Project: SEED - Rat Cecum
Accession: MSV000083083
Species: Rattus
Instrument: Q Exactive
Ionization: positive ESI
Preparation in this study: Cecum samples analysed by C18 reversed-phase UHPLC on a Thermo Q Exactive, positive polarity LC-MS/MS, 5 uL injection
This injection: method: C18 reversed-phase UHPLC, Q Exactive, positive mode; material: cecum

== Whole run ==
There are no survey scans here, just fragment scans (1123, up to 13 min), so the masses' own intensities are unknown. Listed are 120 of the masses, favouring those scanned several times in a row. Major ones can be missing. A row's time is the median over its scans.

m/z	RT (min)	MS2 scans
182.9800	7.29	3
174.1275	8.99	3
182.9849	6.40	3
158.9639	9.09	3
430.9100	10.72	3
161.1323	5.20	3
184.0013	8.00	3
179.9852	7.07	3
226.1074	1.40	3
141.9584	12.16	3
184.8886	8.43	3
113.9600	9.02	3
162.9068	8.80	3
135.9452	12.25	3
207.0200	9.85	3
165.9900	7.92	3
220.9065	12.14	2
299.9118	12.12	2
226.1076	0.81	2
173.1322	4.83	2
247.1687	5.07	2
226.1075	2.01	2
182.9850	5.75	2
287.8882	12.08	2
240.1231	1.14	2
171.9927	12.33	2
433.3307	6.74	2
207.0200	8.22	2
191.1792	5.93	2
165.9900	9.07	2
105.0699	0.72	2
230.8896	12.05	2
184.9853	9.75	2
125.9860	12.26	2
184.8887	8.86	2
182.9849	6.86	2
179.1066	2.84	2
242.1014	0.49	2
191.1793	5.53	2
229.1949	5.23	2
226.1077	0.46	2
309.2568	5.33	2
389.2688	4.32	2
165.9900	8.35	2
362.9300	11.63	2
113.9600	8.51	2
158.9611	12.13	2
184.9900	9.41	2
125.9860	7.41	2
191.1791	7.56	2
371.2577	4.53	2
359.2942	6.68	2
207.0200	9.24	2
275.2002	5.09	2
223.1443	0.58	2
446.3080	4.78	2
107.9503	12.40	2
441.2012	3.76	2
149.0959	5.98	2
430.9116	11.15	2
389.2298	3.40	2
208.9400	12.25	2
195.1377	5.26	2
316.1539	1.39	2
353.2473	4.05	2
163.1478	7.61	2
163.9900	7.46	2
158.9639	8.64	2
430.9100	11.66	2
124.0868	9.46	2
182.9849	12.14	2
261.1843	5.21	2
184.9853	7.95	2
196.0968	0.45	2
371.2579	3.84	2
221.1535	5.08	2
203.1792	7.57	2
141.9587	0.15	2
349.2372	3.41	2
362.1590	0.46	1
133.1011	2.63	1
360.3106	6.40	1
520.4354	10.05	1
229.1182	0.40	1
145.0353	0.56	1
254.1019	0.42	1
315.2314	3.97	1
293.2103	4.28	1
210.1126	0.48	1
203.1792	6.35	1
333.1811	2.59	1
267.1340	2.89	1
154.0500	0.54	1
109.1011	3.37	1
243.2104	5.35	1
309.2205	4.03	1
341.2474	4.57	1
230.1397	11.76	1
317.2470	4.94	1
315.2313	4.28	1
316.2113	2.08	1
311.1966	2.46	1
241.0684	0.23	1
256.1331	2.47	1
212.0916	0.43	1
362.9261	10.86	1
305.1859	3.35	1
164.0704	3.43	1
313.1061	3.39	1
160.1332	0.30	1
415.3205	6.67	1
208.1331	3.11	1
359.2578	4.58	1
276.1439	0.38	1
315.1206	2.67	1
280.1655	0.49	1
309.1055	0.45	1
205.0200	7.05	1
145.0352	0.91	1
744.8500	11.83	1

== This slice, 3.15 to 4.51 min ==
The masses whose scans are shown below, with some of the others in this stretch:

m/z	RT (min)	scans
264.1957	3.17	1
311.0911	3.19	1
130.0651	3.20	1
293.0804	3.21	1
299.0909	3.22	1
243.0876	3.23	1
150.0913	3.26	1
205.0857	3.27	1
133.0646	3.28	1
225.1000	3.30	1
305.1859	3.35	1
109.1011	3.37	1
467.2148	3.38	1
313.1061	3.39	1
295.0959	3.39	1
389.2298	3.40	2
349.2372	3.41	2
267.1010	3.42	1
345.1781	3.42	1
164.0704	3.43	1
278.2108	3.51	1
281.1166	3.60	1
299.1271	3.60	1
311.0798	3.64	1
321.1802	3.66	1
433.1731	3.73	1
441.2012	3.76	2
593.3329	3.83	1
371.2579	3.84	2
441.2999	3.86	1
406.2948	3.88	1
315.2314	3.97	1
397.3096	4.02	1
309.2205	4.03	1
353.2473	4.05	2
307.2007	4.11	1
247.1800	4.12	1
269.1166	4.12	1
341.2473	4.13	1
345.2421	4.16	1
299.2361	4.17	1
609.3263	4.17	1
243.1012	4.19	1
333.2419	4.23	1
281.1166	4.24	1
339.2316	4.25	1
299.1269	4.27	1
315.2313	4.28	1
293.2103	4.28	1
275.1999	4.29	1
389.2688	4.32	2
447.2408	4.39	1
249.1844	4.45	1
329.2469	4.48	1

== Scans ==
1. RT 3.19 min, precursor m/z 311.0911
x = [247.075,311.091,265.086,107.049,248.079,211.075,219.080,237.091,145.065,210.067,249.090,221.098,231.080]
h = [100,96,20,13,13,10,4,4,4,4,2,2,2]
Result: The ion is C18H15O5+. (p = 1.00).
Assigned peaks: 311.091 = C18H15O5+ precursor; 265.086 = C17H13O3+ loss of CH2O2; 247.075 = C17H11O2+ loss of CH2O2 + H2O; 237.091 = C16H13O2+ loss of C2H2O3; 219.080 = C16H11O+ loss of C2H4O4; 211.075 = C14H11O2+; 107.049 = C7H7O+

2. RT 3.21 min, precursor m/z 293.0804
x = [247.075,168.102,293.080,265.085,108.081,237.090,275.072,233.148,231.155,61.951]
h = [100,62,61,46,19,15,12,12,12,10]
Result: The ion is C18H13O4+. This ion alone may not settle the call. (p = 0.98).
Assigned peaks: 293.080 = C18H13O4+ precursor; 265.085 = C17H13O3+ loss of CO; 247.075 = C17H11O2+ loss of CH2O2; 237.090 = C16H13O2+ loss of C2O2

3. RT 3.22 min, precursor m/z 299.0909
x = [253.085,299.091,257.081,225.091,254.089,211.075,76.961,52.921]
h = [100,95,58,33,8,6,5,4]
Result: The ion is C17H15O5+. (p = 1.00).
Assigned peaks: 299.091 = C17H15O5+ precursor; 257.081 = C15H13O4+ loss of C2H2O; 253.085 = C16H13O3+ loss of CH2O2; 225.091 = C15H13O2+ loss of C2H2O3; 211.075 = C14H11O2+ loss of C3H4O3

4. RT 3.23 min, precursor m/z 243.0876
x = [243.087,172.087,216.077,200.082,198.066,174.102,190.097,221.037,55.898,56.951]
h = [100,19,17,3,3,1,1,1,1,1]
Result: Level 2: lumichrome | C12H10N4O2 | [M+H]+ | Cc1cc2nc3nc(O)nc(O)c3nc2cc1C. Compound class: Pteridines and derivatives.
Assigned peaks: 243.087 = C12H11N4O2+ precursor; 216.077 = C11H10N3O2+ loss of HCN; 200.082 = C11H10N3O+ loss of HNCO; 198.066 = C11H8N3O+ loss of CH3NO; 172.087 = C10H10N3+ loss of C2HNO2

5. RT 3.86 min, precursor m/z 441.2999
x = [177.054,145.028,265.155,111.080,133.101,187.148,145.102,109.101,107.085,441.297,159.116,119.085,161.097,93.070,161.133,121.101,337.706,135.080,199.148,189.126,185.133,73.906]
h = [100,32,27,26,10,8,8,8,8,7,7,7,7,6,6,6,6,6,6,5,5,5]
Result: The ion is C28H41O4+. (p = 0.97).
Assigned peaks: 441.297 = C28H41O4+ precursor; 199.148 = C15H19+; 189.126 = C13H17O+; 187.148 = C14H19+; 185.133 = C14H17+; 177.054 = C10H9O3+; 161.133 = C12H17+; 161.097 = C11H13O+; 159.116 = C12H15+; 145.102 = C11H13+; 145.028 = C9H5O2+; 135.080 = C9H11O+; 133.101 = C10H13+; 121.101 = C9H13+; 119.085 = C9H11+; 111.080 = C7H11O+; 109.101 = C8H13+; 107.085 = C8H11+; 93.070 = C7H9+

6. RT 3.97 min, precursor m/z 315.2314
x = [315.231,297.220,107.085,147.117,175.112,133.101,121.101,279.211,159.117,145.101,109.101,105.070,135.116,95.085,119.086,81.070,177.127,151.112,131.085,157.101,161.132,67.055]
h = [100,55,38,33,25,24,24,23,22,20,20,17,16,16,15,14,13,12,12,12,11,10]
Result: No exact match. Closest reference: 9-acetyl-17-hydroxy-10,14-dimethyl-20-oxahexacyclo[11.9.0.0<2,10>.0<4,9>.0<14, 19>.0<19,21>]docosane, CC(=O)C12CCCCC1CC1C3CC4OC45CC(O)CCC5(C)C3CCC12C ([M+H-H2O]+ 369.2788), shifted by -54.0470 (-C4H6). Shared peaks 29, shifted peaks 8. That gives C21H31O2+. The scaffold is a hypothesis.
Assigned peaks: 315.231 = C21H31O2+ precursor; 297.220 = C21H29O+ loss of H2O; 279.211 = C21H27+ loss of 2 H2O; 177.127 = C12H17O+; 161.132 = C12H17+; 159.117 = C12H15+; 157.101 = C12H13+; 151.112 = C10H15O+; 147.117 = C11H15+; 145.101 = C11H13+; 135.116 = C10H15+; 133.101 = C10H13+; 131.085 = C10H11+; 121.101 = C9H13+; 119.086 = C9H11+; 109.101 = C8H13+; 107.085 = C8H11+; 105.070 = C8H9+; 95.085 = C7H11+; 81.070 = C6H9+; 67.055 = C5H7+

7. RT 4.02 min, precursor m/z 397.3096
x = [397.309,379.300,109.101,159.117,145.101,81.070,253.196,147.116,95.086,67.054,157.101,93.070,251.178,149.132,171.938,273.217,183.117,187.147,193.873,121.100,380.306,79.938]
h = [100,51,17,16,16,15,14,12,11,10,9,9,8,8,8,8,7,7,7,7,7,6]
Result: The ion is C27H41O2+. (p = 0.97). Likely class: Steroids and steroid derivatives.
Assigned peaks: 397.309 = C27H41O2+ precursor; 379.300 = C27H39O+ loss of H2O; 253.196 = C19H25+; 183.117 = C14H15+; 159.117 = C12H15+; 157.101 = C12H13+; 149.132 = C11H17+; 147.116 = C11H15+; 145.101 = C11H13+; 121.100 = C9H13+; 109.101 = C8H13+; 95.086 = C7H11+; 93.070 = C7H9+; 81.070 = C6H9+; 67.054 = C5H7+

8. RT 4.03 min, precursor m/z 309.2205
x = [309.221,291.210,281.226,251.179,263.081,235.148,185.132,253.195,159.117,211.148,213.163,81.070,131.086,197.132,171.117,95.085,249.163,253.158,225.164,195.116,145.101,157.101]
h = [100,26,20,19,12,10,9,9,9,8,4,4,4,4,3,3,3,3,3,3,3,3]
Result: The ion is C22H29O+. (p = 0.97).
Assigned peaks: 309.221 = C22H29O+ precursor; 291.210 = C22H27+ loss of H2O; 281.226 = C21H29+ loss of CO; 253.195 = C19H25+ loss of C3H4O; 253.158 = C18H21O+ loss of C4H8; 251.179 = C19H23+ loss of C3H6O; 249.163 = C19H21+ loss of C3H8O; 235.148 = C18H19+ loss of C4H10O; 225.164 = C17H21+ loss of C5H8O; 213.163 = C16H21+ loss of C6H8O; 211.148 = C16H19+ loss of C6H10O; 197.132 = C15H17+; 195.116 = C15H15+; 185.132 = C14H17+; 171.117 = C13H15+; 159.117 = C12H15+; 157.101 = C12H13+; 145.101 = C11H13+; 131.086 = C10H11+; 95.085 = C7H11+; 81.070 = C6H9+

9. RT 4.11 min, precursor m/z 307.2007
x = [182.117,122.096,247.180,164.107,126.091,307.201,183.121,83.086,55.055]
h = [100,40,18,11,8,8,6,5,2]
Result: Best ion formula, uncertain: C17H27N2O3+. (p = 0.51).
Assigned peaks: 307.201 = C17H27N2O3+ precursor; 247.180 = C15H23N2O+ loss of C2H4O2; 182.117 = C10H16NO2+; 164.107 = C10H14NO+; 126.091 = C7H12NO+; 122.096 = C8H12N+; 83.086 = C6H11+

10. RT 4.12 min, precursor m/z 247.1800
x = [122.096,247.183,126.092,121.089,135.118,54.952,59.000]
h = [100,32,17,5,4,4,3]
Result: The ion is C15H23N2O+. (p = 0.98).
Assigned peaks: 126.092 = C7H12NO+; 122.096 = C8H12N+

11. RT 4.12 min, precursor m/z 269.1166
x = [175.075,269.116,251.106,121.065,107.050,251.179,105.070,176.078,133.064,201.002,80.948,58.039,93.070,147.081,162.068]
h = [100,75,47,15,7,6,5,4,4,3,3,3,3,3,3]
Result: The ion is C17H17O3+. (p = 1.00).
Assigned peaks: 269.116 = C17H17O3+ precursor; 251.106 = C17H15O2+ loss of H2O; 175.075 = C11H11O2+ loss of C6H6O; 121.065 = C8H9O+; 107.050 = C7H7O+; 105.070 = C8H9+

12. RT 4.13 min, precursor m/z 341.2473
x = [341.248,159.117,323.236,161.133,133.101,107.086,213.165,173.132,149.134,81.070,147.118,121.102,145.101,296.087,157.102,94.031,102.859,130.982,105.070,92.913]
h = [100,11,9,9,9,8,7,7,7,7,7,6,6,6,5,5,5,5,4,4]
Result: The ion is C23H33O2+. (p = 0.96).
Chance of each structure for C23H32O2 [M+H]+: CC=C1CCC2C(=C1C)CC1C2CC=C2CC(OC(C)=O)CCC21C (0.10); Medrogestone, CC(=O)C1(C)CCC2C3C=C(C)C4=CC(=O)CCC4(C)C3CCC21C (0.08); C=C1CCOC12CCC1C3C(C)CC4=CC(=O)CCC4C3CCC12C (0.03); other (0.79)
Assigned peaks: 341.248 = C23H33O2+ precursor; 323.236 = C23H31O+ loss of H2O; 173.132 = C13H17+; 161.133 = C12H17+; 159.117 = C12H15+; 157.102 = C12H13+; 145.101 = C11H13+; 133.101 = C10H13+; 121.102 = C9H13+; 107.086 = C8H11+; 105.070 = C8H9+; 81.070 = C6H9+

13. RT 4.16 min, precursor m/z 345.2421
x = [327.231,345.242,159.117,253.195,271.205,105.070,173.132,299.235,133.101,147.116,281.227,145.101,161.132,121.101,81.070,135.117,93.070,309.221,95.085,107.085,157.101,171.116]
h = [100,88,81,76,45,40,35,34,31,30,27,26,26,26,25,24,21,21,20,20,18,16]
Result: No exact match. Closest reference: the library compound, CC1(C(=O)O)CCCC2(C)C1CCC13CC(CCC21)C1(CO)OC31 ([M+H-H2O]+ 317.2111), shifted by +28.0313 (+C2H4). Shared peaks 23, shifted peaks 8. Ion formula C22H33O3+. Treat the relationship as a lead only.
Assigned peaks: 345.242 = C22H33O3+ precursor; 327.231 = C22H31O2+ loss of H2O; 309.221 = C22H29O+ loss of 2 H2O; 299.235 = C21H31O+ loss of CH2O2; 281.227 = C21H29+ loss of CH2O2 + H2O; 271.205 = C19H27O+ loss of C3H6O2; 253.195 = C19H25+ loss of C3H8O3; 173.132 = C13H17+; 171.116 = C13H15+; 161.132 = C12H17+; 159.117 = C12H15+; 157.101 = C12H13+; 147.116 = C11H15+; 145.101 = C11H13+; 135.117 = C10H15+; 133.101 = C10H13+; 121.101 = C9H13+; 107.085 = C8H11+; 105.070 = C8H9+; 95.085 = C7H11+; 93.070 = C7H9+; 81.070 = C6H9+

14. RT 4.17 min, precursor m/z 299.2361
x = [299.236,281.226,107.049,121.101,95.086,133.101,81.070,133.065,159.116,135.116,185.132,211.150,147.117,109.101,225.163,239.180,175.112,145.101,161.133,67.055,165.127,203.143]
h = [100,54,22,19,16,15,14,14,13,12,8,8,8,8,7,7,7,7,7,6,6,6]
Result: The ion is C21H31O+. (p = 1.00). Likely class: Steroids and steroid derivatives.
Assigned peaks: 299.236 = C21H31O+ precursor; 281.226 = C21H29+ loss of H2O; 239.180 = C18H23+ loss of C3H8O; 225.163 = C17H21+ loss of C4H10O; 203.143 = C14H19O+ loss of C7H12; 185.132 = C14H17+; 175.112 = C12H15O+; 165.127 = C11H17O+; 161.133 = C12H17+; 159.116 = C12H15+; 147.117 = C11H15+; 145.101 = C11H13+; 135.116 = C10H15+; 133.101 = C10H13+; 133.065 = C9H9O+; 121.101 = C9H13+; 109.101 = C8H13+; 107.049 = C7H7O+; 95.086 = C7H11+; 81.070 = C6H9+; 67.055 = C5H7+

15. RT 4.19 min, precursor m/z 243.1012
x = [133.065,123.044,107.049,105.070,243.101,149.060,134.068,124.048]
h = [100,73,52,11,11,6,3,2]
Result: Level 2: Equol | C15H14O3 | [M+H]+ | Oc1ccc(C2COc3cc(O)ccc3C2)cc1. Class: Phenylpropanoids and polyketides > Isoflavonoids.
Assigned peaks: 243.101 = C15H15O3+ precursor; 149.060 = C9H9O2+ from *C1COc2cc(O)ccc2C1; 133.065 = C9H9O+; 123.044 = C7H7O2+; 107.049 = C7H7O+ hydroxybenzyl; 105.070 = C8H9+

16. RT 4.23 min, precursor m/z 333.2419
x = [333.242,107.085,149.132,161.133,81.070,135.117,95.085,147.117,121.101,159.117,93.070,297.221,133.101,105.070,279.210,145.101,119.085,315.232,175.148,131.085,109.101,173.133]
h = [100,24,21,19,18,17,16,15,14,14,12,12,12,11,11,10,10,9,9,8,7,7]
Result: Ion C21H33O3+, likely [M+H]+ of C21H32O3; structure open. (p = 0.93). Likely class: Steroids and steroid derivatives.
Chance of each structure for C21H32O3 [M+H]+: CC12CCC3C(CCC4CC(O)CCC43C)C1CC=C2C(=O)CO (in silico) (0.10); Alfaxalone, CC(=O)C1CCC2C3CCC4CC(O)CCC4(C)C3C(=O)CC12C (0.07); CC(=O)C1=CC(O)C2C3CCC4CC(O)CCC4(C)C3CCC12C (0.06); CC(=O)C1CC2C3CCC4CC(O)CCC4(C)C3CCC2(C)C1=O (0.04); CC(=O)C12OC1CC1C3CCC4CC(O)CCC4(C)C3CCC12C (0.03); other (0.70)
Assigned peaks: 333.242 = C21H33O3+ precursor; 315.232 = C21H31O2+ loss of H2O; 297.221 = C21H29O+ loss of 2 H2O; 279.210 = C21H27+ loss of 3 H2O; 175.148 = C13H19+; 173.133 = C13H17+; 161.133 = C12H17+; 159.117 = C12H15+; 149.132 = C11H17+; 147.117 = C11H15+; 145.101 = C11H13+; 135.117 = C10H15+; 133.101 = C10H13+; 131.085 = C10H11+; 121.101 = C9H13+; 119.085 = C9H11+; 109.101 = C8H13+; 107.085 = C8H11+; 105.070 = C8H9+; 95.085 = C7H11+; 93.070 = C7H9+; 81.070 = C6H9+

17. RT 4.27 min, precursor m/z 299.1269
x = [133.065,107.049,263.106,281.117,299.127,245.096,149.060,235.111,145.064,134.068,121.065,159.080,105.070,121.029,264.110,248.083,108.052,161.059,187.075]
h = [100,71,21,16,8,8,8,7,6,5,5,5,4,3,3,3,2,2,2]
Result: Level 2: Enterolactone | C18H18O4 | [M+H]+ | O=C1OCC(Cc2cccc(O)c2)C1Cc1cccc(O)c1. (Furanoid lignans).
Assigned peaks: 299.127 = C18H19O4+ precursor; 281.117 = C18H17O3+ loss of H2O; 263.106 = C18H15O2+ loss of 2 H2O; 245.096 = C18H13O+ loss of 3 H2O; 235.111 = C17H15O+ loss of CH2O2 + H2O; 187.075 = C12H11O2+; 161.059 = C10H9O2+; 159.080 = C11H11O+; 149.060 = C9H9O2+; 145.064 = C10H9O+; 133.065 = C9H9O+; 121.065 = C8H9O+; 121.029 = C7H5O2+; 107.049 = C7H7O+ from *Cc1cccc(O)c1; 105.070 = C8H9+

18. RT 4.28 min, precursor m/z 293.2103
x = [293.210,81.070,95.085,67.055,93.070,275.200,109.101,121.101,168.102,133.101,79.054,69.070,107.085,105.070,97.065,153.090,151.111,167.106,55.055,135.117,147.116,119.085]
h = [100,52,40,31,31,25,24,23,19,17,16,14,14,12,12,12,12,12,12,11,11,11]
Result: The ion is C18H29O3+. (p = 1.00). Likely class: Fatty Acyls.
Assigned peaks: 293.210 = C18H29O3+ precursor; 275.200 = C18H27O2+ loss of H2O; 167.106 = C10H15O2+; 153.090 = C9H13O2+; 151.111 = C10H15O+; 147.116 = C11H15+; 135.117 = C10H15+; 133.101 = C10H13+; 121.101 = C9H13+; 119.085 = C9H11+; 109.101 = C8H13+; 107.085 = C8H11+; 105.070 = C8H9+; 97.065 = C6H9O+; 95.085 = C7H11+; 93.070 = C7H9+; 81.070 = C6H9+; 79.054 = C6H7+; 69.070 = C5H9+; 67.055 = C5H7+; 55.055 = C4H7+

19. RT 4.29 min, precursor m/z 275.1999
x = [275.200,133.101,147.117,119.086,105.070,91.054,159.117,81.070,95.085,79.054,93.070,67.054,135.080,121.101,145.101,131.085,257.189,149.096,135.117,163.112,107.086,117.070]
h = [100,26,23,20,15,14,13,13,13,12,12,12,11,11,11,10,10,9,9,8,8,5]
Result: The ion is C18H27O2+. (p = 1.00). Likely class: Fatty Acyls.
Assigned peaks: 275.200 = C18H27O2+ precursor; 257.189 = C18H25O+ loss of H2O; 163.112 = C11H15O+; 159.117 = C12H15+; 149.096 = C10H13O+; 147.117 = C11H15+; 145.101 = C11H13+; 135.117 = C10H15+; 135.080 = C9H11O+; 133.101 = C10H13+; 131.085 = C10H11+; 121.101 = C9H13+; 119.086 = C9H11+; 117.070 = C9H9+; 107.086 = C8H11+; 105.070 = C8H9+; 95.085 = C7H11+; 93.070 = C7H9+; 91.054 = C7H7+; 81.070 = C6H9+; 79.054 = C6H7+; 67.054 = C5H7+

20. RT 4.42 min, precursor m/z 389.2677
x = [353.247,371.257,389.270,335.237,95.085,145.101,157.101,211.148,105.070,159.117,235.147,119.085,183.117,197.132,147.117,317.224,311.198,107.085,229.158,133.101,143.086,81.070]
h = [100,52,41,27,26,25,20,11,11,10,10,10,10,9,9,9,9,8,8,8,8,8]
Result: The ion is C24H37O4+. (p = 1.00). Likely class: Steroids and steroid derivatives.
Assigned peaks: 389.270 = C24H37O4+ precursor; 371.257 = C24H35O3+ loss of H2O; 353.247 = C24H33O2+ loss of 2 H2O; 335.237 = C24H31O+ loss of 3 H2O; 229.158 = C16H21O+; 211.148 = C16H19+; 197.132 = C15H17+; 183.117 = C14H15+; 159.117 = C12H15+; 157.101 = C12H13+; 147.117 = C11H15+; 145.101 = C11H13+; 143.086 = C11H11+; 133.101 = C10H13+; 119.085 = C9H11+; 107.085 = C8H11+; 105.070 = C8H9+; 95.085 = C7H11+; 81.070 = C6H9+

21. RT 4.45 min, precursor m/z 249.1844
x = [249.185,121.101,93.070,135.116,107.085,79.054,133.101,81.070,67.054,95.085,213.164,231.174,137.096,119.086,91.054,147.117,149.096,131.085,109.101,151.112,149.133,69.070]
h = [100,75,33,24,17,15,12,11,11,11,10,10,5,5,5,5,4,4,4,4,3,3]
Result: The ion is C16H25O2+. (p = 1.00).
Assigned peaks: 249.185 = C16H25O2+ precursor; 231.174 = C16H23O+ loss of H2O; 213.164 = C16H21+ loss of 2 H2O; 151.112 = C10H15O+ loss of C6H10O; 149.133 = C11H17+; 149.096 = C10H13O+; 147.117 = C11H15+; 137.096 = C9H13O+; 135.116 = C10H15+; 133.101 = C10H13+; 131.085 = C10H11+; 121.101 = C9H13+; 119.086 = C9H11+; 109.101 = C8H13+; 107.085 = C8H11+; 95.085 = C7H11+; 93.070 = C7H9+; 91.054 = C7H7+; 81.070 = C6H9+; 79.054 = C6H7+; 69.070 = C5H9+; 67.054 = C5H7+

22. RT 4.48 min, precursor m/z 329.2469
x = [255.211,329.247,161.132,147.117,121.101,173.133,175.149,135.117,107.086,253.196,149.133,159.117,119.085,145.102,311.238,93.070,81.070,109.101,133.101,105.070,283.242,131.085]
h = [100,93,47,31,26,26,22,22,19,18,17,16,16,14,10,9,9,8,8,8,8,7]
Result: The ion is C22H33O2+. (p = 1.00). Likely class: Steroids and steroid derivatives. May be an in-source fragment.
Assigned peaks: 329.247 = C22H33O2+ precursor; 311.238 = C22H31O+ loss of H2O; 283.242 = C21H31+ loss of CH2O2; 255.211 = C19H27+ loss of C3H6O2; 253.196 = C19H25+ loss of C3H8O2; 175.149 = C13H19+; 173.133 = C13H17+; 161.132 = C12H17+; 159.117 = C12H15+; 149.133 = C11H17+; 147.117 = C11H15+; 145.102 = C11H13+; 135.117 = C10H15+; 133.101 = C10H13+; 131.085 = C10H11+; 121.101 = C9H13+; 119.085 = C9H11+; 109.101 = C8H13+; 107.086 = C8H11+; 105.070 = C8H9+; 93.070 = C7H9+; 81.070 = C6H9+

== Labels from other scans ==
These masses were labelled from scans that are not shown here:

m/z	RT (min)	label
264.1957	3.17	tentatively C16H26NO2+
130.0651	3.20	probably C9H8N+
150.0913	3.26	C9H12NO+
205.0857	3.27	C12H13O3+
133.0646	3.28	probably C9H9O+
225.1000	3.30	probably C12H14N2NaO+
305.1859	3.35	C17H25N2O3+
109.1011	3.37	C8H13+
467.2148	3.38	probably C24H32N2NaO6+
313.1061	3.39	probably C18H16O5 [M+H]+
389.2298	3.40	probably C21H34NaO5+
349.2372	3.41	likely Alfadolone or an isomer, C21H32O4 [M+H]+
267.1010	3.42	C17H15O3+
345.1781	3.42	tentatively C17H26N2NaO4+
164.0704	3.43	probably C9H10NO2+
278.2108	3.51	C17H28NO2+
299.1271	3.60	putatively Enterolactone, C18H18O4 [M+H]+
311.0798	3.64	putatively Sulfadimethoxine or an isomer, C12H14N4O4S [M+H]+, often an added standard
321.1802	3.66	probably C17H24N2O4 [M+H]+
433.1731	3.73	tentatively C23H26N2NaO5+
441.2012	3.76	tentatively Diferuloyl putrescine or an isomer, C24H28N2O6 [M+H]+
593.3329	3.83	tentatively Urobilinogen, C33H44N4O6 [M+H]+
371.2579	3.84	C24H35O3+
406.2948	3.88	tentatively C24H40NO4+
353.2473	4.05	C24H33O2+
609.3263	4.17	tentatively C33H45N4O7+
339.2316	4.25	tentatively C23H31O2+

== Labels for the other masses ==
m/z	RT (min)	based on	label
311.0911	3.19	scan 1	C18H15O5+
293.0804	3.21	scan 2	probably C18H13O4+
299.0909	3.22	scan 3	C17H15O5+
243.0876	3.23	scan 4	putatively lumichrome, C12H10N4O2 [M+H]+
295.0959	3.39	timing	probably [M+H-H2O]+ of the molecule that gives 313.1061 (C18H16O5)
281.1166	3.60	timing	probably [M+H-H2O]+ of the molecule that gives 299.1271 (putatively Enterolactone)
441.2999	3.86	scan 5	C28H41O4+
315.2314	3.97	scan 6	C21H31O2+
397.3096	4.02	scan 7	C27H41O2+
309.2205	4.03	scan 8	C22H29O+
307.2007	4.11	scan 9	tentatively C17H27N2O3+
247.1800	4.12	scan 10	C15H23N2O+
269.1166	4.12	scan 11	C17H17O3+
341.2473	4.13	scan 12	C23H33O2+
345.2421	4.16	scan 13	C22H33O3+
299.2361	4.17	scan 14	C21H31O+
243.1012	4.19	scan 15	putatively Equol, C15H14O3 [M+H]+
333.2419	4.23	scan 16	probably C21H32O3 [M+H]+
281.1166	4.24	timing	probably [M+H-H2O]+ of the molecule that gives 299.1269 (putatively Enterolactone)
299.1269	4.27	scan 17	putatively Enterolactone, C18H18O4 [M+H]+
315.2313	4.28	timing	probably [M+H-H2O]+ of the molecule that gives 333.2419 (C21H32O3)
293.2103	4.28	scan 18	C18H29O3+
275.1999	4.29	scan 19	C18H27O2+
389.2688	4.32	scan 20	C24H37O4+
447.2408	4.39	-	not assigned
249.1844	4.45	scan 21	C16H25O2+
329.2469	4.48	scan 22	C22H33O2+

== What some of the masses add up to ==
- At 3.39 min, 2 masses probably come from one molecule, C18H16O5: 313.1061 [M+H]+ and 295.0959 [M+H-H2O]+.
- At 3.60 min, 2 masses probably come from one molecule, putatively Enterolactone (C18H18O4): 299.1271 [M+H]+ and 281.1166 [M+H-H2O]+.
- At 4.23 min, 2 masses probably come from one molecule, C21H32O3: 333.2419 [M+H]+ and 315.2313 [M+H-H2O]+.
- At 4.27 min, 2 masses probably come from one molecule, putatively Enterolactone (C18H18O4): 299.1269 [M+H]+ and 281.1166 [M+H-H2O]+.